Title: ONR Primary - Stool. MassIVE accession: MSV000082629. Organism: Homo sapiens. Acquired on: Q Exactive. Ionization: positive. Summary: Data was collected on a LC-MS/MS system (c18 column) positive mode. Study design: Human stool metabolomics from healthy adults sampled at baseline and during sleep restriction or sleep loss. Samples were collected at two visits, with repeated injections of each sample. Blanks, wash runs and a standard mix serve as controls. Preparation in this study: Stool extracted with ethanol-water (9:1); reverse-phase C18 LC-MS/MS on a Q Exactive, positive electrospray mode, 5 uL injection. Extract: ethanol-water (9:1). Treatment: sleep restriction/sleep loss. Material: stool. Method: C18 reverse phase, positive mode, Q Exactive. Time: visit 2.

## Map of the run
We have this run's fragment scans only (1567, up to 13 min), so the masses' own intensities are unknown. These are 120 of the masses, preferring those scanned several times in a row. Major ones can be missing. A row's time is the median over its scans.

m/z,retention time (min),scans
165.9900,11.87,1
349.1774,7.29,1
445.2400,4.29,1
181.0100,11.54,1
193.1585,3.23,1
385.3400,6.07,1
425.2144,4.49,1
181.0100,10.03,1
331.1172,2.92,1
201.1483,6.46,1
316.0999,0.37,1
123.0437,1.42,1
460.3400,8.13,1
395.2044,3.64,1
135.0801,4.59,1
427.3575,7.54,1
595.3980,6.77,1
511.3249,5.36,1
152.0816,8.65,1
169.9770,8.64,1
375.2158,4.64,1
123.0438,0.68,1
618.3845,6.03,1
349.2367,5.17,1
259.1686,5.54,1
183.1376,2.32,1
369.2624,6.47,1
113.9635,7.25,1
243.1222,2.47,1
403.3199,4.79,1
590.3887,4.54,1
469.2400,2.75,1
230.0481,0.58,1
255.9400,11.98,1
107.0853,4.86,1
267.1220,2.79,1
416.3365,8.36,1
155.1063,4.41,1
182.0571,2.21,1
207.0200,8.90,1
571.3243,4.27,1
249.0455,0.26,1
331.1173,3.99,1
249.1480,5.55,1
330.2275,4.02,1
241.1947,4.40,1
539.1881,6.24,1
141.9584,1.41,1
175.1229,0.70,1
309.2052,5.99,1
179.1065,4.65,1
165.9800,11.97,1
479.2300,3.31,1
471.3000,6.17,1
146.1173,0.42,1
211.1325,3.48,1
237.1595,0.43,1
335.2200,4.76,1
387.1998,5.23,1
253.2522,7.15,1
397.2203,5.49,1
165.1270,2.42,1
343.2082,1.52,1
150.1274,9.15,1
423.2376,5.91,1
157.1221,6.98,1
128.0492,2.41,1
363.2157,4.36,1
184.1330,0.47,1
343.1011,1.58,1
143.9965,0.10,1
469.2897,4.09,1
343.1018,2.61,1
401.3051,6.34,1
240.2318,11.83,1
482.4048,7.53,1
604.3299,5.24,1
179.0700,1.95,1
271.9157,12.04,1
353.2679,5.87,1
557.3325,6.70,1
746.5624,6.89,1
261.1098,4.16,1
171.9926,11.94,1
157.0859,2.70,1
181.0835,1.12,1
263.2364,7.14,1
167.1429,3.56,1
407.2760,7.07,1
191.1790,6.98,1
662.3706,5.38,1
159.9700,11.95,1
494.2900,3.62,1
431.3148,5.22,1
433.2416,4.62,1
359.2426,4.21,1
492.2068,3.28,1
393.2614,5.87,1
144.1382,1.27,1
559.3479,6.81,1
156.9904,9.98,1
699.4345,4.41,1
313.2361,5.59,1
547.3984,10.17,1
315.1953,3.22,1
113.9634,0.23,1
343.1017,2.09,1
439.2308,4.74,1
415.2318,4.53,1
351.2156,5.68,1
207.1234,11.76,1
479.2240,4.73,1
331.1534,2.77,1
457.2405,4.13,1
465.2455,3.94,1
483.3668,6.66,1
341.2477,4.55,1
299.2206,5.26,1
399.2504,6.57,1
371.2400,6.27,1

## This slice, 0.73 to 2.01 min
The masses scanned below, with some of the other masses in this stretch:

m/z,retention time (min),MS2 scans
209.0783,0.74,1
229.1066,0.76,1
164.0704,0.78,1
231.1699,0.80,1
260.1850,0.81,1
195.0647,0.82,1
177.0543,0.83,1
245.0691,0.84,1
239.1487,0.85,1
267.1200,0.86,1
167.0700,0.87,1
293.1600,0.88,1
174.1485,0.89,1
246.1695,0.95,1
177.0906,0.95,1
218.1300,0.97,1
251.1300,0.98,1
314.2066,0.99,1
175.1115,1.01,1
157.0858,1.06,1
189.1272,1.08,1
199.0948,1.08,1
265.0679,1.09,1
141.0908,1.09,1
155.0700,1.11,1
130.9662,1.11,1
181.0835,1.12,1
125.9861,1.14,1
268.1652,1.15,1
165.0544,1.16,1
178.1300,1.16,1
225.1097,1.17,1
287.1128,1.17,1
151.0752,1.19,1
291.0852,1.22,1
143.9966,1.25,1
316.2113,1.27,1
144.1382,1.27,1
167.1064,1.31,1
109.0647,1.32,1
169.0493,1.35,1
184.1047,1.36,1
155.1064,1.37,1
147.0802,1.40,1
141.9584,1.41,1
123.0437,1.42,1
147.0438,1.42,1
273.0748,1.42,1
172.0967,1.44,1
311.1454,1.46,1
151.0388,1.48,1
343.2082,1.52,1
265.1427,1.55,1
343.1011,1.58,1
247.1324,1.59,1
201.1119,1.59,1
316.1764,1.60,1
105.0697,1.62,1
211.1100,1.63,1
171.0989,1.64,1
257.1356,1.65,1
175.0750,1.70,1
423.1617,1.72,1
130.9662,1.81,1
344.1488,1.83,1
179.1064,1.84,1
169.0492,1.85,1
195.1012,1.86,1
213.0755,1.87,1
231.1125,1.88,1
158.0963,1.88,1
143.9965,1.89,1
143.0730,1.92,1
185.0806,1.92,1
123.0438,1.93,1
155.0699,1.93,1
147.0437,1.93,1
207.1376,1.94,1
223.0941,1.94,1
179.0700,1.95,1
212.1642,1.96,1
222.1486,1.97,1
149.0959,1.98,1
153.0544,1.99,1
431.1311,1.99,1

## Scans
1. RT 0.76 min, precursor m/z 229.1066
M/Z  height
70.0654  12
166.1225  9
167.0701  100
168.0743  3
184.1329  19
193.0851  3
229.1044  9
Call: Low-mass fragments fit 166.1225 C10H16NO+, 70.0654 C4H8N+. No confident formula. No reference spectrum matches.

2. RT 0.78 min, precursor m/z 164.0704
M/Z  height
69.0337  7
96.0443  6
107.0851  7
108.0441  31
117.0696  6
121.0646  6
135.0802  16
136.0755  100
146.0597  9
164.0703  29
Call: Composition C9H10NO2+; not identified further. Estimated probability 0.99.
Peak assignments:
- m/z 164.0703 C9H10NO2+ (precursor)
- m/z 146.0597 C9H8NO+ (loss of H2O)
- m/z 136.0755 C8H10NO+ (loss of CO)
- m/z 121.0646 C8H9O+ (loss of HNCO)
- m/z 108.0441 C6H6NO+ (loss of C3H4O)
- m/z 96.0443 C5H6NO+ (loss of C4H4O)
- m/z 69.0337 C4H5O+ (loss of C5H5NO)
Possible structures for C9H11NO3 [M+H-H2O]+ (probability):
- 4-(2-methylidene-5-oxopyrrol-1-yl)butanoic acid, C=C1C=CC(=O)N1CCCC(=O)O, p=0.18
- 4-(2-Formyl-1H-pyrrol-1-yl)butanoic acid, O=Cc1cccn1CCCC(=O)O, p=0.04
- not listed, p=0.78

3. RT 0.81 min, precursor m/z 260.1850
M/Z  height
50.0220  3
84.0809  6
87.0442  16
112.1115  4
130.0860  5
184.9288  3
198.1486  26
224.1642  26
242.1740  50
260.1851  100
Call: Composition C13H26NO4+; not identified further. Estimated probability 1.00.
Peak assignments:
- m/z 260.1851 C13H26NO4+ (precursor)
- m/z 242.1740 C13H24NO3+ (loss of H2O)
- m/z 224.1642 C13H22NO2+ (loss of 2 H2O)
- m/z 198.1486 C11H20NO2+ (loss of C2H6O2)
- m/z 130.0860 C6H12NO2+ (loss of C7H14O2)
- m/z 112.1115 C7H14N+ (loss of C6H12O4)
- m/z 87.0442 C4H7O2+ (loss of C9H19NO2)
- m/z 84.0809 C5H10N+ (loss of C8H16O4)

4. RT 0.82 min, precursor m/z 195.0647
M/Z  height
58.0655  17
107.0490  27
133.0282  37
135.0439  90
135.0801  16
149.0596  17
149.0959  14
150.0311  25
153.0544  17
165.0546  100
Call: Likely formula C10H10O4 ([M+H]+, ion C10H11O4+). Estimated probability 0.80.
Peak assignments:
- m/z 165.0546 C9H9O3+ (loss of CH2O)
- m/z 153.0544 C8H9O3+ (loss of C2H2O)
- m/z 150.0311 C8H6O3+•
- m/z 149.0596 C9H9O2+ (loss of CH2O2)
- m/z 135.0439 C8H7O2+ (loss of C2H4O2)
- m/z 133.0282 C8H5O2+ (loss of C2H6O2)
- m/z 107.0490 C7H7O+ (loss of C3H4O3)

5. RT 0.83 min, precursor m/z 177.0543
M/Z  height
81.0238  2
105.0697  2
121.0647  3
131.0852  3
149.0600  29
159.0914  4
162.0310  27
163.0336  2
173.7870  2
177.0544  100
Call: Comes out with scan 4, and the two masses fit one molecule, C10H10O4, as [M+H]+ there and [M+H-H2O]+ here. That would make the ion C10H9O3+.
Peak assignments:
- m/z 177.0544 C10H9O3+ (precursor)
- m/z 162.0310 C9H6O3+•
- m/z 149.0600 C9H9O2+ (loss of CO)
- m/z 121.0647 C8H9O+ (loss of C2O2)
- m/z 105.0697 C8H9+ (loss of C2O3)

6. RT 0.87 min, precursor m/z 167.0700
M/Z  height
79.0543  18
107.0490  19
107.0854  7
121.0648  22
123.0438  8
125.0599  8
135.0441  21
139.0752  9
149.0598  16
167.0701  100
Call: Composition C9H11O3+; not identified further. Estimated probability 1.00.
Peak assignments:
- m/z 167.0701 C9H11O3+ (precursor)
- m/z 149.0598 C9H9O2+ (loss of H2O)
- m/z 139.0752 C8H11O2+ (loss of CO)
- m/z 135.0441 C8H7O2+ (loss of CH4O)
- m/z 125.0599 C7H9O2+ (loss of C2H2O)
- m/z 123.0438 C7H7O2+ (loss of C2H4O)
- m/z 121.0648 C8H9O+ (loss of CH2O2)
- m/z 107.0490 C7H7O+ (loss of C2H4O2)
- m/z 79.0543 C6H7+ (loss of C3H4O3)

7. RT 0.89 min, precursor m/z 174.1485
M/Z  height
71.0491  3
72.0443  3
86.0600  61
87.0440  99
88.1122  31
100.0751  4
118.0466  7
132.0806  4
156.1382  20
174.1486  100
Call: Likely formula C9H19NO2 ([M+H]+, ion C9H20NO2+). Estimated probability 0.99. Class: Carboxylic acids and derivatives.
Peak assignments:
- m/z 174.1486 C9H20NO2+ (precursor)
- m/z 156.1382 C9H18NO+ (loss of H2O)
- m/z 88.1122 C5H14N+ (loss of C4H6O2)
- m/z 87.0440 C4H7O2+ (loss of C5H13N)
- m/z 86.0600 C4H8NO+ (loss of C5H12O)
Possible structures for C9H19NO2 [M+H]+ (probability):
- 4-(pentylamino)butanoic acid, CCCCCNCCCC(=O)O, p=0.31
- 4-(3-methylbutylamino)butanoic acid, CC(C)CCNCCCC(=O)O, p=0.05
- not listed, p=0.64

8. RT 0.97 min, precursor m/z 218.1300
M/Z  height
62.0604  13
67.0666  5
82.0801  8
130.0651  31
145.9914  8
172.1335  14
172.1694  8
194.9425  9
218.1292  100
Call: Low-mass fragments fit 130.0651 C9H8N+, 62.0604 C2H8NO+. No confident formula. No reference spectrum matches.

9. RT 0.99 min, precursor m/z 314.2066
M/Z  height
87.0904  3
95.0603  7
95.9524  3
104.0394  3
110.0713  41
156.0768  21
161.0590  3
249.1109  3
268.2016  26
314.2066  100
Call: Composition C15H28N3O4+; not identified further. Estimated probability 0.99.
Peak assignments:
- m/z 314.2066 C15H28N3O4+ (precursor)
- m/z 268.2016 C14H26N3O2+ (loss of CH2O2)
- m/z 161.0590 C10H9O2+
- m/z 156.0768 C6H10N3O2+ (loss of C9H18O2)
- m/z 110.0713 C5H8N3+
- m/z 95.0603 C5H7N2+

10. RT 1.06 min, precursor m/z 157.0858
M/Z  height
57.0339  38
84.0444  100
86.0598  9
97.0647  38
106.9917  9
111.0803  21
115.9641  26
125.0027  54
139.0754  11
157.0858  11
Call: Best ion formula, uncertain: C8H13O3+. Some main peaks are unassigned, so the spectrum may be mixed.

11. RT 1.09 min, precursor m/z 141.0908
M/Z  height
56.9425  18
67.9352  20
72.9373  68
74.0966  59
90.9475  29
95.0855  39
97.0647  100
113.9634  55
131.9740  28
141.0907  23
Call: Composition C8H13O2+; not identified further.

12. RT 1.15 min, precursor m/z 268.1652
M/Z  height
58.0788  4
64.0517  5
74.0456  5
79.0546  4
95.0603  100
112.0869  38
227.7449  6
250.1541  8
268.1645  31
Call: Likely formula C13H21N3O3 ([M+H]+, ion C13H22N3O3+). Estimated probability 0.98. Class: Fatty Acyls.
Peak assignments:
- m/z 268.1645 C13H22N3O3+ (precursor)
- m/z 250.1541 C13H20N3O2+ (loss of H2O)
- m/z 112.0869 C5H10N3+ (loss of C8H12O3)
- m/z 95.0603 C5H7N2+ (loss of C8H15NO3)
- m/z 79.0546 C6H7+ (loss of C7H15N3O3)
Possible structures for C13H21N3O3 [M+H]+ (probability):
- O=C(O)CCCCCCC(=O)NCCc1cnc[nH]1 (in silico), p=0.18
- not listed, p=0.82

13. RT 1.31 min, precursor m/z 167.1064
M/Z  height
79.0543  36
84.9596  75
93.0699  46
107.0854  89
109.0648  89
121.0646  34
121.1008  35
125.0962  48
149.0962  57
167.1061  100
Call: Composition C10H15O2+; not identified further. Estimated probability 1.00.
Peak assignments:
- m/z 167.1061 C10H15O2+ (precursor)
- m/z 149.0962 C10H13O+ (loss of H2O)
- m/z 125.0962 C8H13O+ (loss of C2H2O)
- m/z 121.1008 C9H13+ (loss of CH2O2)
- m/z 121.0646 C8H9O+ (loss of C2H6O)
- m/z 109.0648 C7H9O+ (loss of C3H6O)
- m/z 107.0854 C8H11+ (loss of C2H4O2)
- m/z 93.0699 C7H9+ (loss of C3H6O2)
- m/z 79.0543 C6H7+ (loss of C4H8O2)

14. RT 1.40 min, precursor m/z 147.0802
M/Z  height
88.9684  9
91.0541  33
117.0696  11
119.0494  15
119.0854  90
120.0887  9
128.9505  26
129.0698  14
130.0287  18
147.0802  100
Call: Composition C10H11O+; not identified further. Estimated probability 1.00.
Peak assignments:
- m/z 147.0802 C10H11O+ (precursor)
- m/z 129.0698 C10H9+ (loss of H2O)
- m/z 119.0854 C9H11+ (loss of CO)
- m/z 119.0494 C8H7O+ (loss of C2H4)
- m/z 117.0696 C9H9+ (loss of CH2O)
- m/z 91.0541 C7H7+ (loss of C3H4O)

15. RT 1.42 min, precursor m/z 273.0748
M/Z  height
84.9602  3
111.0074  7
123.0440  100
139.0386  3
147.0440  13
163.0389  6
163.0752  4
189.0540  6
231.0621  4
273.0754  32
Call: Composition C15H13O5+; not identified further. Estimated probability 1.00.
Peak assignments:
- m/z 273.0754 C15H13O5+ (precursor)
- m/z 189.0540 C11H9O3+ (loss of C4H4O2)
- m/z 163.0389 C9H7O3+ (loss of C6H6O2)
- m/z 147.0440 C9H7O2+ (loss of C6H6O3)
- m/z 123.0440 C7H7O2+ (loss of C8H6O3)
- m/z 111.0074 C5H3O3+ (loss of C10H10O2)

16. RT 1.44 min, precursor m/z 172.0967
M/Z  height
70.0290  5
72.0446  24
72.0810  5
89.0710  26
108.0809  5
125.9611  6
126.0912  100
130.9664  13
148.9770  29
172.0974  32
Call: Composition C8H14NO3+; not identified further. Estimated probability 1.00.
Peak assignments:
- m/z 172.0974 C8H14NO3+ (precursor)
- m/z 126.0912 C7H12NO+ (loss of CH2O2)
- m/z 108.0809 C7H10N+ (loss of CH2O2 + H2O)
- m/z 72.0810 C4H10N+ (loss of C4H4O3)
- m/z 72.0446 C3H6NO+ (loss of C5H8O2)
- m/z 70.0290 C3H4NO+ (loss of C5H10O2)

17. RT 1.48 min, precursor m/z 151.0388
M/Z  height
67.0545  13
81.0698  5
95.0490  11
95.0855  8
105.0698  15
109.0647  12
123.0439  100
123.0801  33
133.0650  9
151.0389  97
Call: Composition C8H7O3+; not identified further. Estimated probability 1.00.
Peak assignments:
- m/z 151.0389 C8H7O3+ (precursor)
- m/z 123.0439 C7H7O2+ (loss of CO)
- m/z 95.0490 C6H7O+ (loss of C2O2)
- m/z 67.0545 C5H7+ (loss of C3O3)
Possible structures (probability):
- 2,6-bis(hydroxymethyl)cyclohexa-2,5-diene-1,4-dione, O=C1C=C(CO)C(=O)C(CO)=C1 as [M+H-H2O]+, p=0.07
- 4-methyl-3,6-dioxocyclohexa-1,4-diene-1-carbaldehyde, CC1=CC(=O)C(C=O)=CC1=O as [M+H]+, p=0.04
- 3,5-dihydroxy-4,6-dimethylcyclohexa-3,5-diene-1,2-dione, CC1=C(O)C(=O)C(=O)C(C)=C1O as [M+H-H2O]+, p=0.03
- not listed, p=0.86

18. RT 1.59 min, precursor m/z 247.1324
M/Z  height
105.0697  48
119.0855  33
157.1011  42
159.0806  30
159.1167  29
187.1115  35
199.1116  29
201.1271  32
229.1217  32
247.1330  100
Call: Composition C15H19O3+; not identified further. Estimated probability 1.00.
Peak assignments:
- m/z 247.1330 C15H19O3+ (precursor)
- m/z 229.1217 C15H17O2+ (loss of H2O)
- m/z 201.1271 C14H17O+ (loss of CH2O2)
- m/z 199.1116 C14H15O+ (loss of CH4O2)
- m/z 187.1115 C13H15O+ (loss of C2H4O2)
- m/z 159.1167 C12H15+ (loss of C3H4O3)
- m/z 159.0806 C11H11O+ (loss of C4H8O2)
- m/z 157.1011 C12H13+ (loss of C3H6O3)
- m/z 119.0855 C9H11+ (loss of C6H8O3)
- m/z 105.0697 C8H9+ (loss of C7H10O3)

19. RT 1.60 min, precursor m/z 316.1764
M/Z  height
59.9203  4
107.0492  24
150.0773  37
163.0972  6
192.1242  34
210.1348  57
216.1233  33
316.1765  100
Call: Candidate ion formulas, none certain: C16H22N5O2+, score 0.81. Top candidate: [M+H]+ of C16H21N5O2. Assuming C16H22N5O2+: fragment formulas: 216.1233 C11H14N5+, 210.1348 C9H16N5O+, 192.1242 C9H14N5+, 163.0972 C8H11N4+, 150.0773 C6H8N5+, 107.0492 C7H7O+. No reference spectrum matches.

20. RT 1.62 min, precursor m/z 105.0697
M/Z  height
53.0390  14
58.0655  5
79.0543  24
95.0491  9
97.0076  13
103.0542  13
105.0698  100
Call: Composition C8H9+; not identified further.

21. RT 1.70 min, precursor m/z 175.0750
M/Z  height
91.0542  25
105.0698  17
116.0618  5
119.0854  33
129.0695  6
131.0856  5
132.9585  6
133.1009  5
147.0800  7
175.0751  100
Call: Composition C11H11O2+; not identified further. Estimated probability 1.00. Class: Coumarins and derivatives.
Peak assignments:
- m/z 175.0751 C11H11O2+ (precursor)
- m/z 147.0800 C10H11O+ (loss of CO)
- m/z 131.0856 C10H11+ (loss of CO2)
- m/z 129.0695 C10H9+ (loss of CH2O2)
- m/z 119.0854 C9H11+ (loss of C2O2)
- m/z 116.0618 C9H8+•
- m/z 105.0698 C8H9+ (loss of C3H2O2)
- m/z 91.0542 C7H7+ (loss of C4H4O2)

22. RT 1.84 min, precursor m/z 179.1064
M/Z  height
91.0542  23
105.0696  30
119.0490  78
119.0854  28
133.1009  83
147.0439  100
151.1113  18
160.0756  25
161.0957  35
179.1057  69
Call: Composition C11H15O2+; not identified further. Estimated probability 0.99.
Peak assignments:
- m/z 179.1057 C11H15O2+ (precursor)
- m/z 161.0957 C11H13O+ (loss of H2O)
- m/z 151.1113 C10H15O+ (loss of CO)
- m/z 133.1009 C10H13+ (loss of CH2O2)
- m/z 119.0854 C9H11+ (loss of C2H4O2)
- m/z 119.0490 C8H7O+ (loss of C3H8O)
- m/z 105.0696 C8H9+ (loss of C3H6O2)
- m/z 91.0542 C7H7+ (loss of C4H8O2)

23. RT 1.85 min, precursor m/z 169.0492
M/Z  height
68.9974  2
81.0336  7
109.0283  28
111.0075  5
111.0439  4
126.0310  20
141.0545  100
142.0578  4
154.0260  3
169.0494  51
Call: Composition C8H9O4+; not identified further. Estimated probability 1.00.
Peak assignments:
- m/z 169.0494 C8H9O4+ (precursor)
- m/z 141.0545 C7H9O3+ (loss of CO)
- m/z 126.0310 C6H6O3+•
- m/z 111.0075 C5H3O3+ (loss of C3H6O)
- m/z 109.0283 C6H5O2+ (loss of C2H4O2)
- m/z 81.0336 C5H5O+ (loss of C3H4O3)

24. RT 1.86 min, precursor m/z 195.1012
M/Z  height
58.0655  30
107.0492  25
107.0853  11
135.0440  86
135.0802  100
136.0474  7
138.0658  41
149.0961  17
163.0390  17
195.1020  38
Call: Likely formula C11H14O3 ([M+H]+, ion C11H15O3+). Estimated probability 0.92.
Peak assignments:
- m/z 195.1020 C11H15O3+ (precursor)
- m/z 149.0961 C10H13O+ (loss of CH2O2)
- m/z 135.0802 C9H11O+ (loss of C2H4O2)
- m/z 135.0440 C8H7O2+ (loss of C3H8O)
- m/z 107.0853 C8H11+ (loss of C3H4O3)
- m/z 107.0492 C7H7O+ (loss of C4H8O2)

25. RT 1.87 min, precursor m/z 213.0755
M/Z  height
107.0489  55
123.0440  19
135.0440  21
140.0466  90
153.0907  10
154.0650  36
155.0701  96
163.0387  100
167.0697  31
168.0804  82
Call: Likely Danielone, COc1cc(C(=O)CO)cc(OC)c1O (C10H12O5, [M+H]+). Estimated probability 0.73. Class: Organooxygen compounds.
Peak assignments:
- m/z 167.0697 C9H11O3+ (loss of CH2O2)
- m/z 163.0387 C9H7O3+
- m/z 155.0701 C8H11O3+ from *c1cc(OC)c(O)c(OC)c1
- m/z 140.0466 C7H8O3+•
- m/z 135.0440 C8H7O2+ methylenedioxybenzyl or methoxybenzoyl
- m/z 123.0440 C7H7O2+ (loss of C3H6O3)
- m/z 107.0489 C7H7O+ (loss of C3H6O4)
Possible structures for C10H12O5 [M+H]+ (probability):
- Danielone, COc1cc(C(=O)CO)cc(OC)c1O, p=0.73
- not listed, p=0.27

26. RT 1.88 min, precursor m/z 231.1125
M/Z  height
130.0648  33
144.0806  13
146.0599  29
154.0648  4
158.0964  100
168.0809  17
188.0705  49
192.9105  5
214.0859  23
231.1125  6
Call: [M+H]+, C13H14N2O2, CC1NC(C(=O)O)Cc2c1[nH]c1ccccc21, Tetrahydroharman-3-carboxylic acid [level 2].
Peak assignments:
- m/z 231.1125 C13H15N2O2+ (precursor)
- m/z 214.0859 C13H12NO2+ (loss of NH3)
- m/z 188.0705 C11H10NO2+ (loss of C2H5N)
- m/z 168.0809 C12H10N+ (loss of CH5NO2)
- m/z 158.0964 C11H12N+ (loss of C2H3NO2)
- m/z 154.0648 C11H8N+ (loss of C2H7NO2)
- m/z 146.0599 C9H8NO+ (loss of C4H7NO)
- m/z 144.0806 C10H10N+ (loss of C3H5NO2)
- m/z 130.0648 C9H8N+ indolylmethyl (quinolinium)

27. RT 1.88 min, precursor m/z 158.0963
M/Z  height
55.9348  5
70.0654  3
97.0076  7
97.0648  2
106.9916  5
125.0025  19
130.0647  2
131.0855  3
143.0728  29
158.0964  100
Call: Composition C11H12N+; not identified further. May be an in-source fragment.

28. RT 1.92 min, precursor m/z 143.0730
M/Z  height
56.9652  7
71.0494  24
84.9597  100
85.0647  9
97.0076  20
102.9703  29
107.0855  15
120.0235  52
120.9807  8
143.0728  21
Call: No confident formula. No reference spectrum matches.

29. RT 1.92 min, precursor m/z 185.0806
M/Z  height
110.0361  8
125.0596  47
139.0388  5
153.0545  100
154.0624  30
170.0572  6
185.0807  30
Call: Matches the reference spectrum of 3,4,5-Trimethoxyphenol. Formula C9H12O4, ion [M+H]+, structure COc1cc(O)cc(OC)c1OC. (Phenols).
Peak assignments:
- m/z 185.0807 C9H13O4+ (precursor)
- m/z 154.0624 C8H10O3+•
- m/z 153.0545 C8H9O3+ (loss of CH4O)
- m/z 139.0388 C7H7O3+ (loss of C2H6O)
- m/z 125.0596 C7H9O2+ (loss of C2H4O2)

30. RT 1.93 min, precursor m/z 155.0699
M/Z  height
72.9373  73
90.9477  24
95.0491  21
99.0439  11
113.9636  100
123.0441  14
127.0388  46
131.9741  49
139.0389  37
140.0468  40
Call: Likely formula C8H10O3 ([M+H]+, ion C8H11O3+). Some main peaks are unassigned, so the spectrum may be mixed.

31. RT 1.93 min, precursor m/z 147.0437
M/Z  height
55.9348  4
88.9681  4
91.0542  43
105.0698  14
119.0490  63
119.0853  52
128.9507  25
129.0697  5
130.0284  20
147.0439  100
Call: Composition C9H7O2+; not identified further. May be an in-source fragment.

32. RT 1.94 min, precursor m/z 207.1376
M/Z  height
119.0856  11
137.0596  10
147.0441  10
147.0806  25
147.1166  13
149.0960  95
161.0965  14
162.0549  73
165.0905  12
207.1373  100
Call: Composition C13H19O2+; not identified further. Estimated probability 1.00.
Peak assignments:
- m/z 207.1373 C13H19O2+ (precursor)
- m/z 165.0905 C10H13O2+ (loss of C3H6)
- m/z 161.0965 C11H13O+ (loss of C2H6O)
- m/z 149.0960 C10H13O+ (loss of C3H6O)
- m/z 147.1166 C11H15+ (loss of C2H4O2)
- m/z 147.0806 C10H11O+ (loss of C3H8O)
- m/z 137.0596 C8H9O2+ (loss of C5H10)
- m/z 119.0856 C9H11+ (loss of C4H8O2)

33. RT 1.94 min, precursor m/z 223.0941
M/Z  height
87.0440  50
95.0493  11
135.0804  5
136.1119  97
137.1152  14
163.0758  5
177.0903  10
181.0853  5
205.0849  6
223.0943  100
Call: Best ion formula, uncertain: C10H16NaO4+. The call may need more than this one scan.

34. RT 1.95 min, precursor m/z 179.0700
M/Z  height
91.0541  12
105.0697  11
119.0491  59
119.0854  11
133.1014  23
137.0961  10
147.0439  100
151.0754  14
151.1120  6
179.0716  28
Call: [M+H]+ of C10H10O3; a weak lead is Methyl 4-hydroxycinnamate, COC(=O)C=Cc1ccc(O)cc1 or something close to it. Estimated probability 0.53.
Peak assignments:
- m/z 179.0716 C10H11O3+ (precursor)
- m/z 151.0754 C9H11O2+ (loss of CO)
- m/z 147.0439 C9H7O2+ (loss of CH4O)
- m/z 119.0491 C8H7O+ (loss of C2H4O2)
- m/z 105.0697 C8H9+ (loss of C2H2O3)
- m/z 91.0541 C7H7+ (loss of C3H4O3)
Possible structures for C10H10O3 [M+H]+ (probability):
- Methyl 4-hydroxycinnamate, COC(=O)C=Cc1ccc(O)cc1, p=0.39
- Coniferyl aldehyde, COc1cc(C=CC=O)ccc1O, p=0.07
- not listed, p=0.54

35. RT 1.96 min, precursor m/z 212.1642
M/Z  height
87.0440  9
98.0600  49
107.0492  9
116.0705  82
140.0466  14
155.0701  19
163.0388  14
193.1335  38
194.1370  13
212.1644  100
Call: Likely formula C12H21NO2 ([M+H]+, ion C12H22NO2+). Estimated probability 0.76.
Peak assignments:
- m/z 212.1644 C12H22NO2+ (precursor)
- m/z 116.0705 C5H10NO2+ (loss of C7H12)
- m/z 107.0492 C7H7O+
- m/z 98.0600 C5H8NO+ (loss of C7H14O)
- m/z 87.0440 C4H7O2+ (loss of C8H15N)
Possible structures for C12H21NO2 [M+H]+ (probability):
- 4-[2-(cyclohexen-1-yl)ethylamino]butanoic acid, O=C(O)CCCNCCC1=CCCCC1, p=0.14
- not listed, p=0.86

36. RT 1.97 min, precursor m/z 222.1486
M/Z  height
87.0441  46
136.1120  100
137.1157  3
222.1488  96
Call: Composition C13H20NO2+; not identified further. Estimated probability 0.99.
Peak assignments:
- m/z 222.1488 C13H20NO2+ (precursor)
- m/z 136.1120 C9H14N+ (loss of C4H6O2)
- m/z 87.0441 C4H7O2+ (loss of C9H13N)

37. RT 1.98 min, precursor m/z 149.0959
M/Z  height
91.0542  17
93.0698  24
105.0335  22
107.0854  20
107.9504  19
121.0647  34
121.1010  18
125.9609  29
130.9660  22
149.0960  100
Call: Composition C10H13O+; not identified further. Estimated probability 1.00.
Peak assignments:
- m/z 149.0960 C10H13O+ (precursor)
- m/z 121.1010 C9H13+ (loss of CO)
- m/z 121.0647 C8H9O+ (loss of C2H4)
- m/z 107.0854 C8H11+ (loss of C2H2O)
- m/z 105.0335 C7H5O+ (loss of C3H8)
- m/z 93.0698 C7H9+ (loss of C3H4O)
- m/z 91.0542 C7H7+ (loss of C3H6O)

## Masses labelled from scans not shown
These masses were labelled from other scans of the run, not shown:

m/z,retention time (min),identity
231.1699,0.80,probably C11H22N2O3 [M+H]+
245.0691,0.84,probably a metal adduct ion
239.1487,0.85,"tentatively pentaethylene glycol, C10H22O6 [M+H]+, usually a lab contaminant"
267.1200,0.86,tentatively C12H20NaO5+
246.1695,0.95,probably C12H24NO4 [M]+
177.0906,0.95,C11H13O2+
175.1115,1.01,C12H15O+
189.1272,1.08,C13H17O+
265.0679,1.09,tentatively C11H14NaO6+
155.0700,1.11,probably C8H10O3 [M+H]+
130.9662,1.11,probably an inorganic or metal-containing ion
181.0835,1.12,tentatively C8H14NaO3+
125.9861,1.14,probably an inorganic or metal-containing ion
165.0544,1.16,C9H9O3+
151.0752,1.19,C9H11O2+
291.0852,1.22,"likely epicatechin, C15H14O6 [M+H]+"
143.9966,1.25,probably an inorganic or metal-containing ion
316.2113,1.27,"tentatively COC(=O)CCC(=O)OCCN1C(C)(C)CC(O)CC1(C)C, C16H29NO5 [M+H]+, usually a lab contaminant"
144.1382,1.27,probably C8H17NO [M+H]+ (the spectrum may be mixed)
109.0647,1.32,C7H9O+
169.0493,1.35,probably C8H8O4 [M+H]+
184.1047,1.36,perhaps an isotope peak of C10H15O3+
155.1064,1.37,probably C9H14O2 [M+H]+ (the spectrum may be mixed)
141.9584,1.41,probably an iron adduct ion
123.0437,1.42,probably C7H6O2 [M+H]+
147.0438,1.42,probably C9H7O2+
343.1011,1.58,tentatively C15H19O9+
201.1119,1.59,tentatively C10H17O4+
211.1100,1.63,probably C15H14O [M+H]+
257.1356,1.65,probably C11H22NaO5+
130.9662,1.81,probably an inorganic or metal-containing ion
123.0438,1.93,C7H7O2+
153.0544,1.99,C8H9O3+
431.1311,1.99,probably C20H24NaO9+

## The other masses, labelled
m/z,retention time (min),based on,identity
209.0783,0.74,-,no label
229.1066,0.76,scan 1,no label
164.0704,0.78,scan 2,C9H10NO2+
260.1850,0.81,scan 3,C13H26NO4+
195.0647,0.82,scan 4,probably C10H10O4 [M+H]+
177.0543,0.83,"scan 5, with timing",probably [M+H-H2O]+ of the molecule that gives 195.0647 (C10H10O4)
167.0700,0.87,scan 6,C9H11O3+
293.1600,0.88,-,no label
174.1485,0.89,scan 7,probably C9H19NO2 [M+H]+
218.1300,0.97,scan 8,no label
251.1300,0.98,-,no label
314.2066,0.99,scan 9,C15H28N3O4+
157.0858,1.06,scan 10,tentatively C8H13O3+ (the spectrum may be mixed)
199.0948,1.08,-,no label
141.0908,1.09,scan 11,probably C8H13O2+
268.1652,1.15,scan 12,probably C13H21N3O3 [M+H]+
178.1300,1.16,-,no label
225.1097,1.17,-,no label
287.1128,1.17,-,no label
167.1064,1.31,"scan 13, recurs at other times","C10H15O2+ (perhaps background, or a peak's tail)"
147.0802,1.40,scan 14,C10H11O+
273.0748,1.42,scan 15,C15H13O5+
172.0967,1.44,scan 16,C8H14NO3+
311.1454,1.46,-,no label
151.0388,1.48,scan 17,C8H7O3+
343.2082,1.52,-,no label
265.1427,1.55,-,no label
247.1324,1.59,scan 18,C15H19O3+
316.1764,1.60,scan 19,no label
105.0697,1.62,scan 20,probably C8H9+
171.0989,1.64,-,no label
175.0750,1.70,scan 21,C11H11O2+
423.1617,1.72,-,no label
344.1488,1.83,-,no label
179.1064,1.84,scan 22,C11H15O2+
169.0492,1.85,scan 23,C8H9O4+
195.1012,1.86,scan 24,probably C11H14O3 [M+H]+
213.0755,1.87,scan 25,"likely Danielone, C10H12O5 [M+H]+"
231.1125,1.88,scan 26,"putatively Tetrahydroharman-3-carboxylic acid, C13H14N2O2 [M+H]+"
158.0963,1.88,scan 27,probably C11H12N+
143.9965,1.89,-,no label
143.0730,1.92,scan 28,no label
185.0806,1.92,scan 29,"putatively 3,4,5-Trimethoxyphenol, C9H12O4 [M+H]+"
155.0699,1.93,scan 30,probably C8H10O3 [M+H]+ (the spectrum may be mixed)
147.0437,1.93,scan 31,probably C9H7O2+
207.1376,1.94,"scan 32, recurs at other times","C13H19O2+ (perhaps background, or a peak's tail)"
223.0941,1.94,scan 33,tentatively C10H16NaO4+
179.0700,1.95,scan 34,"tentatively Methyl 4-hydroxycinnamate or an isomer, C10H10O3 [M+H]+"
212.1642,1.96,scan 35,probably C12H21NO2 [M+H]+
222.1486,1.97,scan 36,C13H20NO2+
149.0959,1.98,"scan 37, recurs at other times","C10H13O+ (perhaps background, or a peak's tail)"

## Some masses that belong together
- At 0.82 min, 2 masses probably come from one molecule, C10H10O4: 195.0647 [M+H]+ and 177.0543 [M+H-H2O]+.